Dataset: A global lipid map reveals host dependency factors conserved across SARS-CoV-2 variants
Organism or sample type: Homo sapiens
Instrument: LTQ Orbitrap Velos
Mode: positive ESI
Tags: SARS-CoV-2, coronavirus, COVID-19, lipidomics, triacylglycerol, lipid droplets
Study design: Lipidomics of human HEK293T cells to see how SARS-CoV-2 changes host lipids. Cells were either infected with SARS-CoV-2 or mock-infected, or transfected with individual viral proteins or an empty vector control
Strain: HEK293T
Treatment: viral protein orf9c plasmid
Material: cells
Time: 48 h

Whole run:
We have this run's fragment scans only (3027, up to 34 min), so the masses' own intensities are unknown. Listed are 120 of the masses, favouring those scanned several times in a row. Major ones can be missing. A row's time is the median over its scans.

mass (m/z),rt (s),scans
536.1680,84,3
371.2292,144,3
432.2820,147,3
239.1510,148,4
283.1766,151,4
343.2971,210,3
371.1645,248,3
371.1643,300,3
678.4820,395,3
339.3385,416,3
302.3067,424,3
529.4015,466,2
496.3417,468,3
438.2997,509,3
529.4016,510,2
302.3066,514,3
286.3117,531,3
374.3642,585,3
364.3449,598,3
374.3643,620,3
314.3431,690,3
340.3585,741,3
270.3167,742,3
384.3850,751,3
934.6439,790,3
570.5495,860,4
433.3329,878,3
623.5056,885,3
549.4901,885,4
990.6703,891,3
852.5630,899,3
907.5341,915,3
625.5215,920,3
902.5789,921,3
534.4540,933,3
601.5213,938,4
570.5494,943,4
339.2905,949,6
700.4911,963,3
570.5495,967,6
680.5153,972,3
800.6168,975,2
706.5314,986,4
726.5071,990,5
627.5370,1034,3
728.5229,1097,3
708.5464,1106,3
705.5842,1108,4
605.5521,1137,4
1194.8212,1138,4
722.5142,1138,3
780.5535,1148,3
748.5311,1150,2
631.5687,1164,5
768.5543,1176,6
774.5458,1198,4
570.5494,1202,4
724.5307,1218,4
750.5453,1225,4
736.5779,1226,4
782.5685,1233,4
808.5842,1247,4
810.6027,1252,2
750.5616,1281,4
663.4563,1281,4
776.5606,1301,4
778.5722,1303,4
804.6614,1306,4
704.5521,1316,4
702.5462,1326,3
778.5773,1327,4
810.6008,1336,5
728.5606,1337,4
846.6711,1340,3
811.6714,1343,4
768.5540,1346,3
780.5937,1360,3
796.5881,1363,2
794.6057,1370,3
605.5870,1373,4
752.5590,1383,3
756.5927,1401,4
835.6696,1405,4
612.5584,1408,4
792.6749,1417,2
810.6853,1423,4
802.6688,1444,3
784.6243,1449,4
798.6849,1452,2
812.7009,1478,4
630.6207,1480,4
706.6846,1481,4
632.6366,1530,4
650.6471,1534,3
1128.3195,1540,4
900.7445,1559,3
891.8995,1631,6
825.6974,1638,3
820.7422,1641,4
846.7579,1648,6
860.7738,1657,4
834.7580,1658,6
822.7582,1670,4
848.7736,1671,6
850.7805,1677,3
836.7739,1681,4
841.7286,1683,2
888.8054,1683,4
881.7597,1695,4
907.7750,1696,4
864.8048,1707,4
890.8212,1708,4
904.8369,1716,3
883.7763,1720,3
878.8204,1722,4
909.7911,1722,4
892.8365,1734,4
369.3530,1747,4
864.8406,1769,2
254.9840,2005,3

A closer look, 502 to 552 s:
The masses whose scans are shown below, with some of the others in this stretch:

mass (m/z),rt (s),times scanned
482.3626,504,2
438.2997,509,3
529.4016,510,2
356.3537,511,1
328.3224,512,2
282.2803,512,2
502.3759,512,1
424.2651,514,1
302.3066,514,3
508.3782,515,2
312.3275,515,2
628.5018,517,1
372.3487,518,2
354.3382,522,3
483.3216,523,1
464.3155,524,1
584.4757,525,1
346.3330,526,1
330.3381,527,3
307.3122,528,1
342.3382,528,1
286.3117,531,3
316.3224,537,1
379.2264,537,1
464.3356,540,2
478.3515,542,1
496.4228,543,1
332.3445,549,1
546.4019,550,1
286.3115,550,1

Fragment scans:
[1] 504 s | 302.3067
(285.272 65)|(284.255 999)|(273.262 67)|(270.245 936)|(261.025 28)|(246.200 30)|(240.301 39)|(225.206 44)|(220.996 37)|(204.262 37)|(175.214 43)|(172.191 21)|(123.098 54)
Ion formula C18H40NO2+; adduct and structure open. Some main peaks are unassigned, so the spectrum may be mixed.

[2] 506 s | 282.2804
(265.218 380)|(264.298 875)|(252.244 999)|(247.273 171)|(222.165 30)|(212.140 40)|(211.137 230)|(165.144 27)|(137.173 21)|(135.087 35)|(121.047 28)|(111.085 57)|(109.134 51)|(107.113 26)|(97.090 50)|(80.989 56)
Best ion formula, uncertain: C18H36NO+. This scan alone may not settle the call. Some main peaks are unassigned, so the spectrum may be mixed.

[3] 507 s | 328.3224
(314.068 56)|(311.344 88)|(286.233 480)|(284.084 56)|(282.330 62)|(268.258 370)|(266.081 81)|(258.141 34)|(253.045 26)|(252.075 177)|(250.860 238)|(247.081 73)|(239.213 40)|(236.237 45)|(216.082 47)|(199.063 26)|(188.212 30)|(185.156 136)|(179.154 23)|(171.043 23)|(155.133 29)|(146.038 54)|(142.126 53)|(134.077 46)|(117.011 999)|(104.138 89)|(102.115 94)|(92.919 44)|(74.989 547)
Best ion formula, uncertain: C20H42NO2+. Some main peaks are unassigned, so the spectrum may be mixed.

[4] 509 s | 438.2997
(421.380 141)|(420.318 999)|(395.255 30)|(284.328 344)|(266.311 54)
Ion formula C21H45NO6P+; adduct and structure open. This scan alone may not settle the call. Some main peaks are unassigned, so the spectrum may be mixed.

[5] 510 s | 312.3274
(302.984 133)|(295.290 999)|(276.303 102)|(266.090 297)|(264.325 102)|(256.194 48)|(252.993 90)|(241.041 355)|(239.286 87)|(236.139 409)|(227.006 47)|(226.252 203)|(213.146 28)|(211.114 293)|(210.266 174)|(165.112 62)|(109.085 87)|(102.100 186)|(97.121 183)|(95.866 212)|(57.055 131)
Best ion formula, uncertain: C20H42NO+. Some main peaks are unassigned, so the spectrum may be mixed.

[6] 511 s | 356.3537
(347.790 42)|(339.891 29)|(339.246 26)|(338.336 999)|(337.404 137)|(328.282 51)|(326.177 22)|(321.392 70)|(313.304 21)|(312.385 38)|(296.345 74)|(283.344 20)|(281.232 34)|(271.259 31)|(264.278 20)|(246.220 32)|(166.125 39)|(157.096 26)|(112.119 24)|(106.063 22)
Best ion formula, uncertain: C22H46NO2+. Some main peaks are unassigned, so the spectrum may be mixed.

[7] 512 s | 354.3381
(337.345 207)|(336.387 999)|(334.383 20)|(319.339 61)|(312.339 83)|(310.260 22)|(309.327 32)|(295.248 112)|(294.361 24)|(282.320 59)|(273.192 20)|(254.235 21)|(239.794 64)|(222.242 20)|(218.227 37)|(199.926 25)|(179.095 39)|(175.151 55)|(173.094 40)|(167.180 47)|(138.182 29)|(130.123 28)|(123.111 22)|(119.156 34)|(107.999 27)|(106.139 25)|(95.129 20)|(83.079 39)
Best ion formula, uncertain: C22H44NO2+. Some main peaks are unassigned, so the spectrum may be mixed.

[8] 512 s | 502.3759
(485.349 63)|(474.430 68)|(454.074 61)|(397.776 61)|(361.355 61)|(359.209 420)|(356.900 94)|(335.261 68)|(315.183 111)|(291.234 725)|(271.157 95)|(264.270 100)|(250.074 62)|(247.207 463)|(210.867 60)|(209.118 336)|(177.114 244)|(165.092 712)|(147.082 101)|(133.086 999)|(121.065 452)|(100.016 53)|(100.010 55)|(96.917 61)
[M+NH4]+ of C27H48O7; a weak lead is CCCCCCCCCc1ccc(OCCOCCOCCOCCOCCOCCO)cc1 or something close to it. Estimated probability 0.51. Likely class: Benzene and substituted derivatives.
Structure candidates for C27H48O7 [M+NH4]+, most likely first:
  CCCCCCCCCc1ccc(OCCOCCOCCOCCOCCOCCO)cc1 (0.37)
  CCCCCCC(C)(C)c1ccc(OCCOCCOCCOCCOCCOCCO)cc1 (0.29)
  CCC(C)CCC(CC)c1ccc(OCCOCCOCCOCCOCCOCCO)cc1 (0.04)
  not listed (0.30)
Peak assignments:
  121.065 C8H9O+
  147.082 C10H11O+
  165.092 C10H13O2+
  209.118 C12H17O3+
  247.207 C17H27O+
  264.270 C18H34N+
  359.209 C18H31O7+
  485.349 C27H49O7+ (NH3 lost)

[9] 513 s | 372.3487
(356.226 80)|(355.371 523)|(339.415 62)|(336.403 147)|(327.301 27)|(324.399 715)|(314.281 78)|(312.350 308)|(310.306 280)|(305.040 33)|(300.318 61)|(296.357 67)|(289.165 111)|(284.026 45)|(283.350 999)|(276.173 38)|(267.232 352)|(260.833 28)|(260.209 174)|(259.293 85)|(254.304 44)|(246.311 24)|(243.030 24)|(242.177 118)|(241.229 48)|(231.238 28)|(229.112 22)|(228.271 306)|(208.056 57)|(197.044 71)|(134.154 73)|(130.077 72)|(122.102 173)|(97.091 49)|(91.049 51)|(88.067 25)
Best ion formula, uncertain: C22H46NO3+. Some main peaks are unassigned, so the spectrum may be mixed.

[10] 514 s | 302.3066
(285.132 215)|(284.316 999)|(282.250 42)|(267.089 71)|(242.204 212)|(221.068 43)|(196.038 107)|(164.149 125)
Ion formula C18H40NO2+; adduct and structure open. Some main peaks are unassigned, so the spectrum may be mixed.

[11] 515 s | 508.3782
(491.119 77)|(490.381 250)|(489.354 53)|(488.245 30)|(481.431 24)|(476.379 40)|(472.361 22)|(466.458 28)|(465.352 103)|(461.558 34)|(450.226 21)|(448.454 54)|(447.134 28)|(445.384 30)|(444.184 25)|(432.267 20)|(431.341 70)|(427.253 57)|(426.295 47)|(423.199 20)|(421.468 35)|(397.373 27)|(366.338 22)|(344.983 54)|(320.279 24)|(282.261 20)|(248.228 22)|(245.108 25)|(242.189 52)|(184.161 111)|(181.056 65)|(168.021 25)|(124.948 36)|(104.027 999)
Best ion formula, uncertain: C26H55NO6P+. Estimated probability 0.80.

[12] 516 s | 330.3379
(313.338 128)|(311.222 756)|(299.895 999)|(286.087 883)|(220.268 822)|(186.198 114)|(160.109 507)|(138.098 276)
Best ion formula, uncertain: C20H44NO2+. Some main peaks are unassigned, so the spectrum may be mixed.

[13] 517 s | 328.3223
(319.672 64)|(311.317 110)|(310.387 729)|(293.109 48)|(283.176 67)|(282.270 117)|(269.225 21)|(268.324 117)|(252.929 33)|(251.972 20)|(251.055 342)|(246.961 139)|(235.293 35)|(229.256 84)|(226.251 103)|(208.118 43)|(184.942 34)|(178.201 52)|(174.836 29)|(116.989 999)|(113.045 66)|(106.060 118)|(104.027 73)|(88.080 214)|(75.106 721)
Best ion formula, uncertain: C20H42NO2+. Some main peaks are unassigned, so the spectrum may be mixed.

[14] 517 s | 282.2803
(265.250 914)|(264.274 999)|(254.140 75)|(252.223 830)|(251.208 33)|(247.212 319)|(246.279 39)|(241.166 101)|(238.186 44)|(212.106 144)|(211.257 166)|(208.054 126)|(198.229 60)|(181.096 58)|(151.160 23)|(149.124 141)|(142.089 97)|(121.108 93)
Best ion formula, uncertain: C18H36NO+. Some main peaks are unassigned, so the spectrum may be mixed.

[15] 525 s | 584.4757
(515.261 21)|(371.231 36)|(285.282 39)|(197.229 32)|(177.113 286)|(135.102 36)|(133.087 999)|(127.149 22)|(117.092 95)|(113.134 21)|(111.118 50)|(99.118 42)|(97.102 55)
[M+NH4]+ of C30H62O9; a weak lead is CCCCCCCCCCCCCCOCCOCCOCCOCCOCCOCCOCCOCCO or something close to it. Estimated probability 0.56. Likely class: Organooxygen compounds.
Peak assignments:
  97.102 C7H13+
  99.118 C7H15+
  111.118 C8H15+
  117.092 C6H13O2+
  133.087 C6H13O3+
  177.113 C8H17O4+

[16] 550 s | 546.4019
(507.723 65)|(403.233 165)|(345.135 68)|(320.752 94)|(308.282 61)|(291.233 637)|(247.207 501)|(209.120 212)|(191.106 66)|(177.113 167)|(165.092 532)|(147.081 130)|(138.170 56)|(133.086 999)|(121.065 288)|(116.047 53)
Ion formula C29H56NO8+; adduct and structure open. Estimated probability 1.00.
Peak assignments:
  121.065 C8H9O+
  147.081 C10H11O+
  165.092 C10H13O2+
  209.120 C15H15N+•
  247.207 C17H27O+
  291.233 C19H31O2+

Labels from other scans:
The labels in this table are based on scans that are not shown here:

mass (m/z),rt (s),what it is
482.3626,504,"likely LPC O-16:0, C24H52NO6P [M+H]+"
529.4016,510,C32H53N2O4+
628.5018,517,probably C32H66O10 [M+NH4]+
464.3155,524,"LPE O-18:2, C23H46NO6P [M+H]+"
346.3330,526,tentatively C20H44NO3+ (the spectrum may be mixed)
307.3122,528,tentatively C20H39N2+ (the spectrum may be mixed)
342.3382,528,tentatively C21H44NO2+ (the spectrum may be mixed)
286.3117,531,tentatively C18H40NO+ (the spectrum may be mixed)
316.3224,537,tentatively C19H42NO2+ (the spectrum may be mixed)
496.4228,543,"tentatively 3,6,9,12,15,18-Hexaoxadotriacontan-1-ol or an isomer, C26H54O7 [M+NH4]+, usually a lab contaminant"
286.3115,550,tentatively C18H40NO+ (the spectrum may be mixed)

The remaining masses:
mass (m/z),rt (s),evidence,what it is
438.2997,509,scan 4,probably C21H45NO6P+ (the spectrum may be mixed)
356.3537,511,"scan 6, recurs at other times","tentatively C22H46NO2+ (the spectrum may be mixed) (perhaps background, or a peak's tail)"
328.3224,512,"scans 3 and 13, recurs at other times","tentatively C20H42NO2+ (the spectrum may be mixed) (perhaps background, or a peak's tail)"
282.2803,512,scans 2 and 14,tentatively C18H36NO+ (the spectrum may be mixed)
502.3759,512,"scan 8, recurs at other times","tentatively CCCCCCCCCc1ccc(OCCOCCOCCOCCOCCOCCO)cc1 or an isomer, C27H48O7 [M+NH4]+, usually a lab contaminant (perhaps background, or a peak's tail)"
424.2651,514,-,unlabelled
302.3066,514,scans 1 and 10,probably C18H40NO2+ (the spectrum may be mixed)
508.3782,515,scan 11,tentatively C26H55NO6P+
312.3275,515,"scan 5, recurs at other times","tentatively C20H42NO+ (the spectrum may be mixed) (perhaps background, or a peak's tail)"
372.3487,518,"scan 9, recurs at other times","tentatively C22H46NO3+ (the spectrum may be mixed) (perhaps background, or a peak's tail)"
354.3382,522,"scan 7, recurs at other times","tentatively C22H44NO2+ (the spectrum may be mixed) (perhaps background, or a peak's tail)"
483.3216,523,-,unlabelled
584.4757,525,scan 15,"tentatively CCCCCCCCCCCCCCOCCOCCOCCOCCOCCOCCOCCOCCO or an isomer, C30H62O9 [M+NH4]+, usually a lab contaminant"
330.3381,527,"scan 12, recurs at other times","tentatively C20H44NO2+ (the spectrum may be mixed) (perhaps background, or a peak's tail)"
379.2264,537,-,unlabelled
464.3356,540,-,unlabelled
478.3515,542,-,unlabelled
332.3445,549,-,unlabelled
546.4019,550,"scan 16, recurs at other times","C29H56NO8+ (perhaps background, or a peak's tail)"